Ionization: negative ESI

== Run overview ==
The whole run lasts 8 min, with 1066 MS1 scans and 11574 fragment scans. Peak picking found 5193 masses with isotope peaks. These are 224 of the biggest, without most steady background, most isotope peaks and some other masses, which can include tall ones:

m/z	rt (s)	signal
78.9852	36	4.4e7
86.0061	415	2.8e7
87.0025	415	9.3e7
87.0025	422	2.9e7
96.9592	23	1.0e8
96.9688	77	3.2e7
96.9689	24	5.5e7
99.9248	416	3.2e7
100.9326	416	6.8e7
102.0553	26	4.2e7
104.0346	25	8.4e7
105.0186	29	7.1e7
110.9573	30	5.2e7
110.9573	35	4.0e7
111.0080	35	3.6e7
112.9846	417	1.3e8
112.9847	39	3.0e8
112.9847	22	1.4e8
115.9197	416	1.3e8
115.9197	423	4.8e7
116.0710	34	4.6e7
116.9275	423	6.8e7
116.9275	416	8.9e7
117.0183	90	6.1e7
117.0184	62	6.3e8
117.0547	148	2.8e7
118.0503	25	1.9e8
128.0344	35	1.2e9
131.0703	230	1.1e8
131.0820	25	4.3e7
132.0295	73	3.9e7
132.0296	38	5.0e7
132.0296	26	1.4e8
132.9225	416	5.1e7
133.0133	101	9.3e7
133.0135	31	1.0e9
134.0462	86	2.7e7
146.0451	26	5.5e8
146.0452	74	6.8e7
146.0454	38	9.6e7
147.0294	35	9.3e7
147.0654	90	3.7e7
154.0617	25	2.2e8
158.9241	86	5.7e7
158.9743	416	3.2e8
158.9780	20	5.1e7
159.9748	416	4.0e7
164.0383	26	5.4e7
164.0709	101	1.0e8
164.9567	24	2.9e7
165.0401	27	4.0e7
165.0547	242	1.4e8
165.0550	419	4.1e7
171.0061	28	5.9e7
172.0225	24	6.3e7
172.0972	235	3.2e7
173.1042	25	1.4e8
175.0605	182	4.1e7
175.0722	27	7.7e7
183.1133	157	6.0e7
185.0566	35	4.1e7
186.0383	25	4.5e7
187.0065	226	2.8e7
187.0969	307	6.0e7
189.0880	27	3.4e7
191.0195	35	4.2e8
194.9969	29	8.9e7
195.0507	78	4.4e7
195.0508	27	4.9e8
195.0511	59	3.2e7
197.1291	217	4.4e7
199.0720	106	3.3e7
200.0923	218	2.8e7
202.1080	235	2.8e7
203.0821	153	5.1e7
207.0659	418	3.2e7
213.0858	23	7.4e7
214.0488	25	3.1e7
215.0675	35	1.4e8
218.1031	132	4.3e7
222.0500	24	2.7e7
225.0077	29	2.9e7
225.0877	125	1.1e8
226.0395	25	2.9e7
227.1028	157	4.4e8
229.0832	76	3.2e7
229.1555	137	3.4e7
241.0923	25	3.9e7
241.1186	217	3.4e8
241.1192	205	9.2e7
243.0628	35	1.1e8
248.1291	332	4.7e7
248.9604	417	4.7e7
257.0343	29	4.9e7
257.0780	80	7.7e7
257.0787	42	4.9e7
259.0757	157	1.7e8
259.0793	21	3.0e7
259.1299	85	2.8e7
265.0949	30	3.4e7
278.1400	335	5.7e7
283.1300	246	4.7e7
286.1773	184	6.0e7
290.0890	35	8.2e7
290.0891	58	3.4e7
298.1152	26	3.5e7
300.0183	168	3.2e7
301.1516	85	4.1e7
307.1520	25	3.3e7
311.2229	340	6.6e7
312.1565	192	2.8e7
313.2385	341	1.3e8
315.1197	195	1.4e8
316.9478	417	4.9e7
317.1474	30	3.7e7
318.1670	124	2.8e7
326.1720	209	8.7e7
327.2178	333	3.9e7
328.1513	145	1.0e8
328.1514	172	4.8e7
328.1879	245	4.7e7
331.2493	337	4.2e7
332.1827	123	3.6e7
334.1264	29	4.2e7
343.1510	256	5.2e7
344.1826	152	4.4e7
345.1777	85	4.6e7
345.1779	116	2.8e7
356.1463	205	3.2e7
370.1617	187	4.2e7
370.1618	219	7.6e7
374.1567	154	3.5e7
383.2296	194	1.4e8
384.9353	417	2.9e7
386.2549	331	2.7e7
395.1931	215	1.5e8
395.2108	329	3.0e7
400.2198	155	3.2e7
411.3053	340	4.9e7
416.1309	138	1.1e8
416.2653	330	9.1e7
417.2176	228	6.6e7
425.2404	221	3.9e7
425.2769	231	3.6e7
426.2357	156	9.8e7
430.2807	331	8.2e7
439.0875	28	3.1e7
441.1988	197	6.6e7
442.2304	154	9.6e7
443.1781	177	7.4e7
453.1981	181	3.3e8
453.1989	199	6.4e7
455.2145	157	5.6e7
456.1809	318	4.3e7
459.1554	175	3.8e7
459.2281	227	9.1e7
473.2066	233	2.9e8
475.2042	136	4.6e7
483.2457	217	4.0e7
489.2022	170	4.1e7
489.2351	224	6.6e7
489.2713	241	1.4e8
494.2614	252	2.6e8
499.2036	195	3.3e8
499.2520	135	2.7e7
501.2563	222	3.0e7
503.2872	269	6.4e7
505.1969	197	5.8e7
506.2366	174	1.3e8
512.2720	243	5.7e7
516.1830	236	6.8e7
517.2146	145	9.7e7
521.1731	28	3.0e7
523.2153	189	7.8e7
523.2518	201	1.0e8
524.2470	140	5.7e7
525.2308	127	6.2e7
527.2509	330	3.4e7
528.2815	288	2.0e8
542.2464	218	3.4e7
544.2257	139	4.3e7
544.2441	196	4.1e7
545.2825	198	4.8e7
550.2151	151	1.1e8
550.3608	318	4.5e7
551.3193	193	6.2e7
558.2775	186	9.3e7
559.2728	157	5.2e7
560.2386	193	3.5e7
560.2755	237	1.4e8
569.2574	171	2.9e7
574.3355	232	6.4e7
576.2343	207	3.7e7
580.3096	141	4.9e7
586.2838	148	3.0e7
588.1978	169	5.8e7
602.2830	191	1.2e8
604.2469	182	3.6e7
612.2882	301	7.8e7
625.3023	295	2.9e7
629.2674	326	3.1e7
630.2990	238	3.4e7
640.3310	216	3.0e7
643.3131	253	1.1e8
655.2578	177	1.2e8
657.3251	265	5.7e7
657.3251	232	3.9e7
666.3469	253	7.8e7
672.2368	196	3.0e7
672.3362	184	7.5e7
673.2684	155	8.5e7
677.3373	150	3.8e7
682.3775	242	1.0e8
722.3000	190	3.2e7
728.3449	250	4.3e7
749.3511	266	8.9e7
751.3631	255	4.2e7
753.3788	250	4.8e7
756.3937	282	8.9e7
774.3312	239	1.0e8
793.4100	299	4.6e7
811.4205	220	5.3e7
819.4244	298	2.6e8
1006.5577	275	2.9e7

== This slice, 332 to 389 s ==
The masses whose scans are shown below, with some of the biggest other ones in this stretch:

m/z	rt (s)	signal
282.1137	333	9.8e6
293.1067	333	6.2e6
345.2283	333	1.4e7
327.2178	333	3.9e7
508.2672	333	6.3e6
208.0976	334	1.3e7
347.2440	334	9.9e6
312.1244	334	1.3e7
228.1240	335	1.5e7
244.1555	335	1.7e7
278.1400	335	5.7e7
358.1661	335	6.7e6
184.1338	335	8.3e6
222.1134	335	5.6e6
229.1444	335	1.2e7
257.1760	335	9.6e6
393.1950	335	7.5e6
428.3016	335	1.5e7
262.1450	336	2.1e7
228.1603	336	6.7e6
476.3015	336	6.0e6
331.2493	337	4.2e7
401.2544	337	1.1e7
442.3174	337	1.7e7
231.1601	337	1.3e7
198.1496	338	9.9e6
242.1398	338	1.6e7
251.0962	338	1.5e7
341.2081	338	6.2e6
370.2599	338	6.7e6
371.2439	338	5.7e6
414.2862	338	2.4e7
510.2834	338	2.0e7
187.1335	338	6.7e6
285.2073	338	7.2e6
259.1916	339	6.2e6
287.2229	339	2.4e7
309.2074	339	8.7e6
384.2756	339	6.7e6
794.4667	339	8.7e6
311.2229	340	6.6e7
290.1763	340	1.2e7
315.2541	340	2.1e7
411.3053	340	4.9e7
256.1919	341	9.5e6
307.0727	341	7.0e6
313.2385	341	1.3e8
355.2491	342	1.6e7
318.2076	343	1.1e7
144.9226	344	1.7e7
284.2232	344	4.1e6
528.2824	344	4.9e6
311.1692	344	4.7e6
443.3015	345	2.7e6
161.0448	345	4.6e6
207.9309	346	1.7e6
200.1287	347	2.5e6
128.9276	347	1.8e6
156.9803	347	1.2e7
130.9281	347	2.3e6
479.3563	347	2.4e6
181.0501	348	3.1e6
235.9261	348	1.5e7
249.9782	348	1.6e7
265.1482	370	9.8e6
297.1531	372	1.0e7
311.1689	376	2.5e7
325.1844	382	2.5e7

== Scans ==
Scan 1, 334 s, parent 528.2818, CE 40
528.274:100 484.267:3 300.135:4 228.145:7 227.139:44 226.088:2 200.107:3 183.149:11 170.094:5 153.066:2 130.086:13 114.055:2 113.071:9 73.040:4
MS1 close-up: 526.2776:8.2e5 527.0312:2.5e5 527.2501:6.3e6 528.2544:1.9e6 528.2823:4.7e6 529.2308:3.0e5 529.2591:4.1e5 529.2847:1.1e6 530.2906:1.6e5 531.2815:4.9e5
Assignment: Likely formula C27H39N5O6 ([M-H]-, ion C27H38N5O6-). Class: Polypeptides.
Fragment ions: 73.040 C2H5N2O-; 113.071 C5H9N2O-; 114.055 C5H8NO2-; 130.086 C6H12NO2-; 153.066 C7H9N2O2-; 183.149 C10H19N2O-; 200.107 C13H14NO-; 227.139 C11H19N2O3-; 528.274 precursor
Ranked candidates for C27H39N5O6 [M-H]-: CC(C)CC(NC(=O)C1CCCN1C(=O)C(Cc1ccccc1)NC(=O)C1CCCN1C(=O)CN)C(=O)O (16%); CCC(C)C(NC(=O)C1CCCN1C(=O)C(Cc1ccccc1)NC(=O)C1CCCN1C(=O)CN)C(=O)O (8%); something else (76%)

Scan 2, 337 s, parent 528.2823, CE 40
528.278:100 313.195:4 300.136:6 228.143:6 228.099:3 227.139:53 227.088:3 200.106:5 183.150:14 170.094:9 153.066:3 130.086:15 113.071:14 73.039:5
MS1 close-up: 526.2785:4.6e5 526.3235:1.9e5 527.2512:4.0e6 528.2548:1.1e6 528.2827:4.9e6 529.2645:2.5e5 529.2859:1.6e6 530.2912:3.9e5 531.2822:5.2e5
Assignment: Likely formula C27H39N5O6 ([M-H]-, ion C27H38N5O6-). Class: Polypeptides.
Fragment ions: 73.039 C2H5N2O-; 113.071 C5H9N2O-; 130.086 C6H12NO2-; 153.066 C7H9N2O2-; 183.150 C10H19N2O-; 200.106 C13H14NO-; 227.139 C11H19N2O3-; 313.195 C24H25-; 528.278 precursor
Ranked candidates for C27H39N5O6 [M-H]-: CC(C)CC(NC(=O)C1CCCN1C(=O)C(Cc1ccccc1)NC(=O)C1CCCN1C(=O)CN)C(=O)O (16%); CCC(C)C(NC(=O)C1CCCN1C(=O)C(Cc1ccccc1)NC(=O)C1CCCN1C(=O)CN)C(=O)O (8%); something else (76%)

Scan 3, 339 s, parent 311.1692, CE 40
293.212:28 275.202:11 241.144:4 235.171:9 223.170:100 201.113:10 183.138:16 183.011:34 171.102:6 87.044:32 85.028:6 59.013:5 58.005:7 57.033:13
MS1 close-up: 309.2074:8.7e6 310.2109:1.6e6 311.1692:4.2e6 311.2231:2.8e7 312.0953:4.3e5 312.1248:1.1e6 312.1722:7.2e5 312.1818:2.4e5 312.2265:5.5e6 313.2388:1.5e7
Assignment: Likely formula C17H28O3S ([M-H]-, ion C17H27O3S-). A better scan would help confirm this. The spectrum may be mixed.
Fragment ions: 57.033 C3H5O-; 59.013 C2H3O2-; 85.028 C4H5O2-; 87.044 C4H7O2-; 171.102 C9H15O3- (C8H12S lost); 183.011 C8H7O3S- (C9H20 lost); 183.138 C11H19O2- (C6H8OS lost); 223.170 C14H23O2- (C3H4OS lost)
Ranked candidates for C17H28O3S [M-H]-: 4-undecylbenzenesulfonic acid, CCCCCCCCCCCc1ccc(S(=O)(=O)O)cc1 (35%); 4-undecan-3-ylbenzenesulfonic acid, CCCCCCCCC(CC)c1ccc(S(=O)(=O)O)cc1 (8%); C11-LAS, CCCCCCC(CCCC)c1ccc(S(=O)(=O)O)cc1 (5%); something else (52%)

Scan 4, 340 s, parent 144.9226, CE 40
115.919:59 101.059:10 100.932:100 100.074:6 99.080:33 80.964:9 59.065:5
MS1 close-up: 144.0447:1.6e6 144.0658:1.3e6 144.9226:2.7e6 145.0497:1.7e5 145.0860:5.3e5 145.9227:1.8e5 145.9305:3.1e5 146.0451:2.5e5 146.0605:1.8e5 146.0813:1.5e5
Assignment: Reads as inorganic or metal-containing ion.

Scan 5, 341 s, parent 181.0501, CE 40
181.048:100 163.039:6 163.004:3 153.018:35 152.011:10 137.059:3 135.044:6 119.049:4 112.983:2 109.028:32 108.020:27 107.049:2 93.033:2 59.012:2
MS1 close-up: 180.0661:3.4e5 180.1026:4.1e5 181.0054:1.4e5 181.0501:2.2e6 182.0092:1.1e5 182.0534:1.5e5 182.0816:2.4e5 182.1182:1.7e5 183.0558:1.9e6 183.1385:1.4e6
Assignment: The ion is C9H9O4-. Class: Benzene and substituted derivatives.
Fragment ions: 59.012 C2H3O2- (C7H6O2 lost); 93.033 C6H5O- (C3H4O3 lost); 107.049 C7H7O- (C2H2O3 lost); 109.028 C6H5O2- (C3H4O2 lost); 119.049 C8H7O- (CH2O3 lost); 135.044 C8H7O2- (CH2O2 lost); 137.059 C8H9O2- (CO2 lost); 153.018 C7H5O4- (C2H4 lost); 163.039 C9H7O3- (H2O lost); 181.048 precursor

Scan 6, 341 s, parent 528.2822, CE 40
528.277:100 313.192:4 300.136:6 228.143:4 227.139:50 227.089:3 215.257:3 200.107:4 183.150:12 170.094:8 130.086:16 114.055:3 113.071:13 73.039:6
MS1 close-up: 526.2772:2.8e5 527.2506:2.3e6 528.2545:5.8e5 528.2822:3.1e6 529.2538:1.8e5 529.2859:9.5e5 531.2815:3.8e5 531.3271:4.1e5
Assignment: Likely formula C27H39N5O6 ([M-H]-, ion C27H38N5O6-). Class: Polypeptides.
Fragment ions: 73.039 C2H5N2O-; 113.071 C5H9N2O-; 114.055 C5H8NO2-; 130.086 C6H12NO2-; 183.150 C10H19N2O-; 200.107 C13H14NO-; 227.139 C11H19N2O3-; 528.277 precursor
Ranked candidates for C27H39N5O6 [M-H]-: CC(C)CC(NC(=O)C1CCCN1C(=O)C(Cc1ccccc1)NC(=O)C1CCCN1C(=O)CN)C(=O)O (16%); CCC(C)C(NC(=O)C1CCCN1C(=O)C(Cc1ccccc1)NC(=O)C1CCCN1C(=O)CN)C(=O)O (8%); something else (76%)

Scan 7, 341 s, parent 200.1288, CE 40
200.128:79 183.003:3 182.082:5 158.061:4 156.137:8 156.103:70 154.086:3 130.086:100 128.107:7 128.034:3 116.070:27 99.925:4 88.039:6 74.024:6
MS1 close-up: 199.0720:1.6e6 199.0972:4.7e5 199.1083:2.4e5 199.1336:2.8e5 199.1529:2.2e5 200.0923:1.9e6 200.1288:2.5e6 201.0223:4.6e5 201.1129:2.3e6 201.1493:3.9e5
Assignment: Likely formula C10H19NO3 ([M-H]-, ion C10H18NO3-). Class: Carboxylic acids and derivatives.
Fragment ions: 74.024 C2H4NO2- (C8H14O lost); 88.039 C3H6NO2- (C7H12O lost); 116.070 C5H10NO2- (C5H8O lost); 128.107 C7H14NO- (C3H4O2 lost); 130.086 C6H12NO2- (C4H6O lost); 156.103 C8H14NO2- (C2H4O lost); 156.137 C9H18NO- (CO2 lost); 200.128 precursor
Ranked candidates for C10H19NO3 [M-H]-: C4:0 N-Acyl Leucine, CCCC(=O)NC(CC(C)C)C(=O)O (20%); N-butyryl-isoleucine, CCCC(=O)NC(C(=O)O)C(C)CC (4%); something else (76%)

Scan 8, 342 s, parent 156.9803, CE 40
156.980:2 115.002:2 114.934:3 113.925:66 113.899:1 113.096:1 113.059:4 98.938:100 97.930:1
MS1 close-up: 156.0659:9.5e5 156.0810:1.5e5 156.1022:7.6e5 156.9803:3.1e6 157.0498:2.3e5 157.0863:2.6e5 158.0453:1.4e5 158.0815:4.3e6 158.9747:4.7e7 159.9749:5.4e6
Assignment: Reads as inorganic or metal-containing ion.

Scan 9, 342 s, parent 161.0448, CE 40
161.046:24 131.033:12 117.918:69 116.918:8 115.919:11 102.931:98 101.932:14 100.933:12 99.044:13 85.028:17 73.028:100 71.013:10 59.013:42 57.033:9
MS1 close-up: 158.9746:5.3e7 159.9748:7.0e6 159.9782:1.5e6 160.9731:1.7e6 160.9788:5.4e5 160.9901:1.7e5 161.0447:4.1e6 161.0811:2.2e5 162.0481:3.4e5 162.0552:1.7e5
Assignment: Tentative composition C6H9O5-.

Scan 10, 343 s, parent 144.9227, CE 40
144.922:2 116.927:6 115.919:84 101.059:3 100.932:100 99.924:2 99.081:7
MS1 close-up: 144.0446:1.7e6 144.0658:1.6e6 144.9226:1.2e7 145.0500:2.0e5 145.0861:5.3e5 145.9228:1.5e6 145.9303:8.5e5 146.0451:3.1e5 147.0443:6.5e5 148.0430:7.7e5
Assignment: Reads as inorganic or metal-containing ion.

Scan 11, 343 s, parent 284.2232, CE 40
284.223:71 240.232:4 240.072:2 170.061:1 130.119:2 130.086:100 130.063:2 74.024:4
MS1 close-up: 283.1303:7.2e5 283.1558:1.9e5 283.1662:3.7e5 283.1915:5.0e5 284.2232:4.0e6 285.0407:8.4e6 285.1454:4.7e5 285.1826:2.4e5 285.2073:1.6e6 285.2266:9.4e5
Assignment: Likely formula C16H31NO3 ([M-H]-, ion C16H30NO3-).
Fragment ions: 74.024 C2H4NO2-; 130.086 C6H12NO2- (C10H18O lost); 284.223 precursor
Ranked candidates for C16H31NO3 [M-H]-: Leu-C10:0, CCCCCCCCCC(=O)NC(CC(C)C)C(=O)O (28%); 2-(decanoylamino)hexanoic acid, CCCCCCCCCC(=O)NC(CCCC)C(=O)O (11%); Gly-C14:0, CCCCCCCCCCCCCC(=O)NCC(=O)O (7%); 6-decanamidohexanoic acid, CCCCCCCCCC(=O)NCCCCCC(=O)O (6%); something else (48%)

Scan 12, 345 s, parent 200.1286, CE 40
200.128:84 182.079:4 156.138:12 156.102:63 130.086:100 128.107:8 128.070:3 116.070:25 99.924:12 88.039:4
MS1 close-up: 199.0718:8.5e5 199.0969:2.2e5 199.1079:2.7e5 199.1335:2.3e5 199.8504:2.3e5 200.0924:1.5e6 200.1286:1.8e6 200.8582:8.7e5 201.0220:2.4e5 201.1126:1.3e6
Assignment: Likely formula C10H19NO3 ([M-H]-, ion C10H18NO3-). Class: Carboxylic acids and derivatives.
Fragment ions: 88.039 C3H6NO2- (C7H12O lost); 116.070 C5H10NO2- (C5H8O lost); 128.107 C7H14NO- (C3H4O2 lost); 130.086 C6H12NO2- (C4H6O lost); 156.102 C8H14NO2- (C2H4O lost); 156.138 C9H18NO- (CO2 lost); 200.128 precursor
Ranked candidates for C10H19NO3 [M-H]-: C4:0 N-Acyl Leucine, CCCC(=O)NC(CC(C)C)C(=O)O (20%); N-butyryl-isoleucine, CCCC(=O)NC(C(=O)O)C(C)CC (4%); something else (76%)

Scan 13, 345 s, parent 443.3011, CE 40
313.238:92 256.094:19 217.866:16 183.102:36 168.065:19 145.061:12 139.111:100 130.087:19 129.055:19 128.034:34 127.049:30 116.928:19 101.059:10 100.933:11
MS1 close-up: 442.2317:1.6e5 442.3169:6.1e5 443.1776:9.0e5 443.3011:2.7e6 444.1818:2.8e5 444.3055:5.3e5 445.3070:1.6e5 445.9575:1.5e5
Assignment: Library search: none. Ranked ion formulas (unconfirmed): C25H39N4O3- 0.08. Small ions: 128.034 C5H6NO3-.

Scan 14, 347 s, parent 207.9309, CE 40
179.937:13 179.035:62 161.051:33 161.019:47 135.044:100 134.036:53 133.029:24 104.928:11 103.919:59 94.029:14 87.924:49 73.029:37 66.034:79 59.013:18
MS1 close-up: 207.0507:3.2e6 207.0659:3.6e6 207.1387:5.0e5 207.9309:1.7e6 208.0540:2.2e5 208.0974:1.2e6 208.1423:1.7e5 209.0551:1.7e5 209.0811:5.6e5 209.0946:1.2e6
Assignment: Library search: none. Formula: undetermined. The spectrum may be mixed.

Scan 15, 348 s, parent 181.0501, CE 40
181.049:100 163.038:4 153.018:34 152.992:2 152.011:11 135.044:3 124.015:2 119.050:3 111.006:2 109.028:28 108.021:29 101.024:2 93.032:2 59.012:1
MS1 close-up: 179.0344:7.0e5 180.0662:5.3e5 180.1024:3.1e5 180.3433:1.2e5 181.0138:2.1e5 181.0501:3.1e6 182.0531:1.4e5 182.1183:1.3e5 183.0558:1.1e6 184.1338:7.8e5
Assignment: The ion is C9H9O4-. Class: Benzene and substituted derivatives.
Fragment ions: 59.012 C2H3O2- (C7H6O2 lost); 93.032 C6H5O- (C3H4O3 lost); 101.024 C4H5O3- (C5H4O lost); 109.028 C6H5O2- (C3H4O2 lost); 111.006 C5H3O3- (C4H6O lost); 119.050 C8H7O- (CH2O3 lost); 135.044 C8H7O2- (CH2O2 lost); 153.018 C7H5O4- (C2H4 lost); 163.038 C9H7O3- (H2O lost); 181.049 precursor

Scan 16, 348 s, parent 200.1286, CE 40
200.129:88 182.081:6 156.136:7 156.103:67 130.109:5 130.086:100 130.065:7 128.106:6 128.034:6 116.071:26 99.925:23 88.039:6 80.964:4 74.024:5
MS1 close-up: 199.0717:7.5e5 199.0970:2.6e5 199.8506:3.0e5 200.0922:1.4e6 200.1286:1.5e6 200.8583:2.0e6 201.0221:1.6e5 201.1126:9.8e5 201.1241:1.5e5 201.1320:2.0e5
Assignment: Likely formula C10H19NO3 ([M-H]-, ion C10H18NO3-). Class: Carboxylic acids and derivatives.
Fragment ions: 74.024 C2H4NO2- (C8H14O lost); 88.039 C3H6NO2- (C7H12O lost); 116.071 C5H10NO2- (C5H8O lost); 128.034 C5H6NO3- (C5H12 lost); 128.106 C7H14NO- (C3H4O2 lost); 130.065 C9H8N-; 130.086 C6H12NO2- (C4H6O lost); 200.129 precursor
Ranked candidates for C10H19NO3 [M-H]-: C4:0 N-Acyl Leucine, CCCC(=O)NC(CC(C)C)C(=O)O (19%); N-butyryl-isoleucine, CCCC(=O)NC(C(=O)O)C(C)CC (4%); something else (77%)

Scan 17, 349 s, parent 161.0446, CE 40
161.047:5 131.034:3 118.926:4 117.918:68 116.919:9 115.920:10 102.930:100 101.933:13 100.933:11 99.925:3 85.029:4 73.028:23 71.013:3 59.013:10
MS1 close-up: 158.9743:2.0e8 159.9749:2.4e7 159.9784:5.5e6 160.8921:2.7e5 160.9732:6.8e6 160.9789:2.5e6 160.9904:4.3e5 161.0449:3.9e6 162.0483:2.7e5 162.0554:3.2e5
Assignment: Tentative composition C6H9O5-. Much of the strong signal is not assigned to this ion. The spectrum may be mixed.

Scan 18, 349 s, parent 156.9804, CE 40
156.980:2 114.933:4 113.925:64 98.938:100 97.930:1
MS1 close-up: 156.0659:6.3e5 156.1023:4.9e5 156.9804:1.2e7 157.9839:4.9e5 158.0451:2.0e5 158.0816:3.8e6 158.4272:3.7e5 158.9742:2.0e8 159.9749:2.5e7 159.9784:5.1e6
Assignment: Reads as inorganic or metal-containing ion.

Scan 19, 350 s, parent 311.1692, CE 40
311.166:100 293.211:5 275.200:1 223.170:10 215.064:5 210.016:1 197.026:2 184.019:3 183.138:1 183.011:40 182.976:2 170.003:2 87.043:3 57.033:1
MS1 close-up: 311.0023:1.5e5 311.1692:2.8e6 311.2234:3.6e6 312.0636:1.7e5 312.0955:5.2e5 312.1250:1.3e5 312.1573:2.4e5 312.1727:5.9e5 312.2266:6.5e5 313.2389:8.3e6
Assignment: Likely formula C17H28O3S ([M-H]-, ion C17H27O3S-). Class: Benzene and substituted derivatives.
Fragment ions: 87.043 C4H7O2-; 183.011 C8H7O3S- (C9H20 lost); 197.026 C9H9O3S- (C8H18 lost); 223.170 C14H23O2- (C3H4OS lost); 311.166 precursor
Ranked candidates for C17H28O3S [M-H]-: 4-undecylbenzenesulfonic acid, CCCCCCCCCCCc1ccc(S(=O)(=O)O)cc1 (43%); 4-undecan-3-ylbenzenesulfonic acid, CCCCCCCCC(CC)c1ccc(S(=O)(=O)O)cc1 (10%); C11-LAS, CCCCCCC(CCCC)c1ccc(S(=O)(=O)O)cc1 (6%); something else (41%)

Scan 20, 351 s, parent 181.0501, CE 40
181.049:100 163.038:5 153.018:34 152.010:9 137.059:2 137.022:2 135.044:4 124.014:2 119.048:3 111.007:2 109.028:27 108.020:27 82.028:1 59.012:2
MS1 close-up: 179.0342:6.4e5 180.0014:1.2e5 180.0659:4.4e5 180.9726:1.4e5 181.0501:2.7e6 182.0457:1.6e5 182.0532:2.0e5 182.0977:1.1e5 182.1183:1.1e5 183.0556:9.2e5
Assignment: The ion is C9H9O4-. Class: Benzene and substituted derivatives.
Fragment ions: 59.012 C2H3O2- (C7H6O2 lost); 109.028 C6H5O2- (C3H4O2 lost); 111.007 C5H3O3- (C4H6O lost); 119.048 C8H7O- (CH2O3 lost); 135.044 C8H7O2- (CH2O2 lost); 137.059 C8H9O2- (CO2 lost); 153.018 C7H5O4- (C2H4 lost); 163.038 C9H7O3- (H2O lost); 181.049 precursor

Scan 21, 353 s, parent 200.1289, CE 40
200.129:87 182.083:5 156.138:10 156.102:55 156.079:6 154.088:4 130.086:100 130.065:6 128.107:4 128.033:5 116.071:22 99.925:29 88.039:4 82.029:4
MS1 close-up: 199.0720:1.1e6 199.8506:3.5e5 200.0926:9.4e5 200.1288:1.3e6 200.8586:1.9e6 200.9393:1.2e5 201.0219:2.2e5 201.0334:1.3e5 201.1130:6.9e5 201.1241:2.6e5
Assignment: Likely formula C10H19NO3 ([M-H]-, ion C10H18NO3-). Class: Carboxylic acids and derivatives.
Fragment ions: 116.071 C5H10NO2- (C5H8O lost); 128.033 C5H6NO3- (C5H12 lost); 128.107 C7H14NO- (C3H4O2 lost); 130.065 C9H8N-; 130.086 C6H12NO2- (C4H6O lost); 156.102 C8H14NO2- (C2H4O lost); 156.138 C9H18NO- (CO2 lost); 200.129 precursor
Ranked candidates for C10H19NO3 [M-H]-: C4:0 N-Acyl Leucine, CCCC(=O)NC(CC(C)C)C(=O)O (19%); N-butyryl-isoleucine, CCCC(=O)NC(C(=O)O)C(C)CC (4%); something else (77%)

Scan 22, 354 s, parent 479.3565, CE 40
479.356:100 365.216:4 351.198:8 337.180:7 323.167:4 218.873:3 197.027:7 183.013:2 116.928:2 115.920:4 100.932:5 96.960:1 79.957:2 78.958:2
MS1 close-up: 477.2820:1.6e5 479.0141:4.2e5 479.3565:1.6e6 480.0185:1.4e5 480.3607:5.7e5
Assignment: Tentative composition C29H51O3S-.
Fragment ions: 197.027 C9H9O3S-; 323.167 C18H27O3S- (C11H24 lost); 337.180 C19H29O3S- (C10H22 lost); 351.198 C20H31O3S- (C9H20 lost); 479.356 precursor
Ranked candidates for C29H52O3S [M-H]-: CCCCCCCCCCCCc1c(CCCCCCCCCCC)cccc1S(=O)(=O)O (in silico) (6%); CCCCCCCCCCCCc1cccc(S(=O)(=O)O)c1CCCCCCCCCCC (in silico) (4%); something else (90%)

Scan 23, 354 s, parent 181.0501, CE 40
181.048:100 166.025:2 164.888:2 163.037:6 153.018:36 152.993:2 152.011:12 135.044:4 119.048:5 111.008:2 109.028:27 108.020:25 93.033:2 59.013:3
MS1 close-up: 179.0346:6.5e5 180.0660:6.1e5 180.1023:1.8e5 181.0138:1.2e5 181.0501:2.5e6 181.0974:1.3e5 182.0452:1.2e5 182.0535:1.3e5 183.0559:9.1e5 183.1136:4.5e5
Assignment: The ion is C9H9O4-. Class: Benzene and substituted derivatives.
Fragment ions: 59.013 C2H3O2- (C7H6O2 lost); 93.033 C6H5O- (C3H4O3 lost); 109.028 C6H5O2- (C3H4O2 lost); 111.008 C5H3O3- (C4H6O lost); 119.048 C8H7O- (CH2O3 lost); 135.044 C8H7O2- (CH2O2 lost); 153.018 C7H5O4- (C2H4 lost); 163.037 C9H7O3- (H2O lost); 181.048 precursor

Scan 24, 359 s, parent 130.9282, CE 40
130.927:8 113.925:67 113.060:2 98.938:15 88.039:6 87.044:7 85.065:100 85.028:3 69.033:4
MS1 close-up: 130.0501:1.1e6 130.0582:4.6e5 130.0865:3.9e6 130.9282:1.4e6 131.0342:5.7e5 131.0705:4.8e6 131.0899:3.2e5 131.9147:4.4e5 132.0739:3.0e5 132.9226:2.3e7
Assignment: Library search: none. Formula: undetermined. The spectrum may be mixed.

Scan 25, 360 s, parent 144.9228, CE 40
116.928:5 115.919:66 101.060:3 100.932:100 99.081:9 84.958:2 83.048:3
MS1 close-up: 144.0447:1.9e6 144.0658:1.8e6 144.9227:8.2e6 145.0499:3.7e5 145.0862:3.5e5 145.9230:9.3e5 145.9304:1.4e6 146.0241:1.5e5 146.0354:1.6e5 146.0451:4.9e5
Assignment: Reads as inorganic or metal-containing ion.

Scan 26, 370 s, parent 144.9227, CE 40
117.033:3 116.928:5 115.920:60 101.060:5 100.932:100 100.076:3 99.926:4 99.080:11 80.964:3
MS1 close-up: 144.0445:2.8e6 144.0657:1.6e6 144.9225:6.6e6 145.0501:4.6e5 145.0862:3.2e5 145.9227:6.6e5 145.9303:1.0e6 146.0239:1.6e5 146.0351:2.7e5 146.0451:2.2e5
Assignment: Reads as inorganic or metal-containing ion.

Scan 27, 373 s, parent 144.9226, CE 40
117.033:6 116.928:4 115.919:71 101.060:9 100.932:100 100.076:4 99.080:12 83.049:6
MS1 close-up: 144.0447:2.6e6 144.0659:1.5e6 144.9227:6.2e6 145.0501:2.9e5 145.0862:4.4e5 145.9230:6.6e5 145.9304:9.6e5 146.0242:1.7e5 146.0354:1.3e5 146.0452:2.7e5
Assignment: Reads as inorganic or metal-containing ion.

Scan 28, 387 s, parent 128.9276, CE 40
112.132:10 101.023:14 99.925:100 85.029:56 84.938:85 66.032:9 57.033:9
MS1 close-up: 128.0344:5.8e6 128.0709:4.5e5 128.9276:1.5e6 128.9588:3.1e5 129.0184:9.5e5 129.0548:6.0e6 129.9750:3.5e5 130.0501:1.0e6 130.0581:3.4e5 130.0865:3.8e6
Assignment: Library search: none. Formula: undetermined. Mass differences fit CO2 to 84.938. The spectrum may be mixed.

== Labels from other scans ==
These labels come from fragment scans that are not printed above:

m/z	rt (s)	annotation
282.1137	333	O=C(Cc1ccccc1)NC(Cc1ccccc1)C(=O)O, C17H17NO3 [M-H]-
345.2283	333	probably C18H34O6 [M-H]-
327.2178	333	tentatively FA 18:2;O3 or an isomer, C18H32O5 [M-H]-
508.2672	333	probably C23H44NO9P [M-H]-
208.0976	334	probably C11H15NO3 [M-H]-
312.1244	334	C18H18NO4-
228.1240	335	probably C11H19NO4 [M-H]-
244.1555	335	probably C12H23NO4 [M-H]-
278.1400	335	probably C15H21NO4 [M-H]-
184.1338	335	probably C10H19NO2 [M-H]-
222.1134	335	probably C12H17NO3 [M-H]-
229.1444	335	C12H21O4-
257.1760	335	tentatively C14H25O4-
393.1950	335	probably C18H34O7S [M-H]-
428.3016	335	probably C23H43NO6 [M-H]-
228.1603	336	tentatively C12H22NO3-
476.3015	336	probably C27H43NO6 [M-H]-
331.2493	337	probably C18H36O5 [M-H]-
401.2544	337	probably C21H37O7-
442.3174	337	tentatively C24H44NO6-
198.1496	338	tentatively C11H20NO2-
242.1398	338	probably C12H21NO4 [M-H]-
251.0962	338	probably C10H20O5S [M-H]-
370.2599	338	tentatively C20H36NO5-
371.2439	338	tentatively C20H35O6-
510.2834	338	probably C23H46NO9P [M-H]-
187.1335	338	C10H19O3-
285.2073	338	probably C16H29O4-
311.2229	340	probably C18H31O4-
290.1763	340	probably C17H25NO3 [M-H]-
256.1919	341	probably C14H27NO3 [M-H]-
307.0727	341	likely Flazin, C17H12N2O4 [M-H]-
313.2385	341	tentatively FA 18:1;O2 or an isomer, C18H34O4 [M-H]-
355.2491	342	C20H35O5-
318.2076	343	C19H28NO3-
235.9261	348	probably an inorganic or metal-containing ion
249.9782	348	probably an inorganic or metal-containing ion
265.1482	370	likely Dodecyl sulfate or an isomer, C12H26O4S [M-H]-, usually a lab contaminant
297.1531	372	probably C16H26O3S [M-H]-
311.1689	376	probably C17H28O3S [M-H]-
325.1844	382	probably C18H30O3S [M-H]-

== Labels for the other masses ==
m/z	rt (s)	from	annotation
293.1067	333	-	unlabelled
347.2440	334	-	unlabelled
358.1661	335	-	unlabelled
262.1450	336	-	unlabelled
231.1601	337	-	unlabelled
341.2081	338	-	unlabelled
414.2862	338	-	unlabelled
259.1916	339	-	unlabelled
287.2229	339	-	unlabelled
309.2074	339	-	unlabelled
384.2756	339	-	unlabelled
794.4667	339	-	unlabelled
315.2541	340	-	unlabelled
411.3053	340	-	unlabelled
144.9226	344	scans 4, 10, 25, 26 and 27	probably an inorganic or metal-containing ion
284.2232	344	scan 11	probably C16H31NO3 [M-H]-
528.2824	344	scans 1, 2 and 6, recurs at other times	probably C27H39N5O6 [M-H]- (perhaps background, or a peak's tail)
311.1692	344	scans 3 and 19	probably C17H28O3S [M-H]- (the spectrum may be mixed)
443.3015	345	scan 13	unlabelled
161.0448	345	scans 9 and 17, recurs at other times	tentatively C6H9O5- (perhaps background, or a peak's tail)
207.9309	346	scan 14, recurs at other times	unlabelled (perhaps background, or a peak's tail)
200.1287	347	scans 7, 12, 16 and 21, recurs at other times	probably C10H19NO3 [M-H]- (perhaps background, or a peak's tail)
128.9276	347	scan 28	unlabelled
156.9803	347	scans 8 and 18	probably an inorganic or metal-containing ion
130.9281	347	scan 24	unlabelled
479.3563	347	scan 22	tentatively C29H51O3S-
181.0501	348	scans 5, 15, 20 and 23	C9H9O4-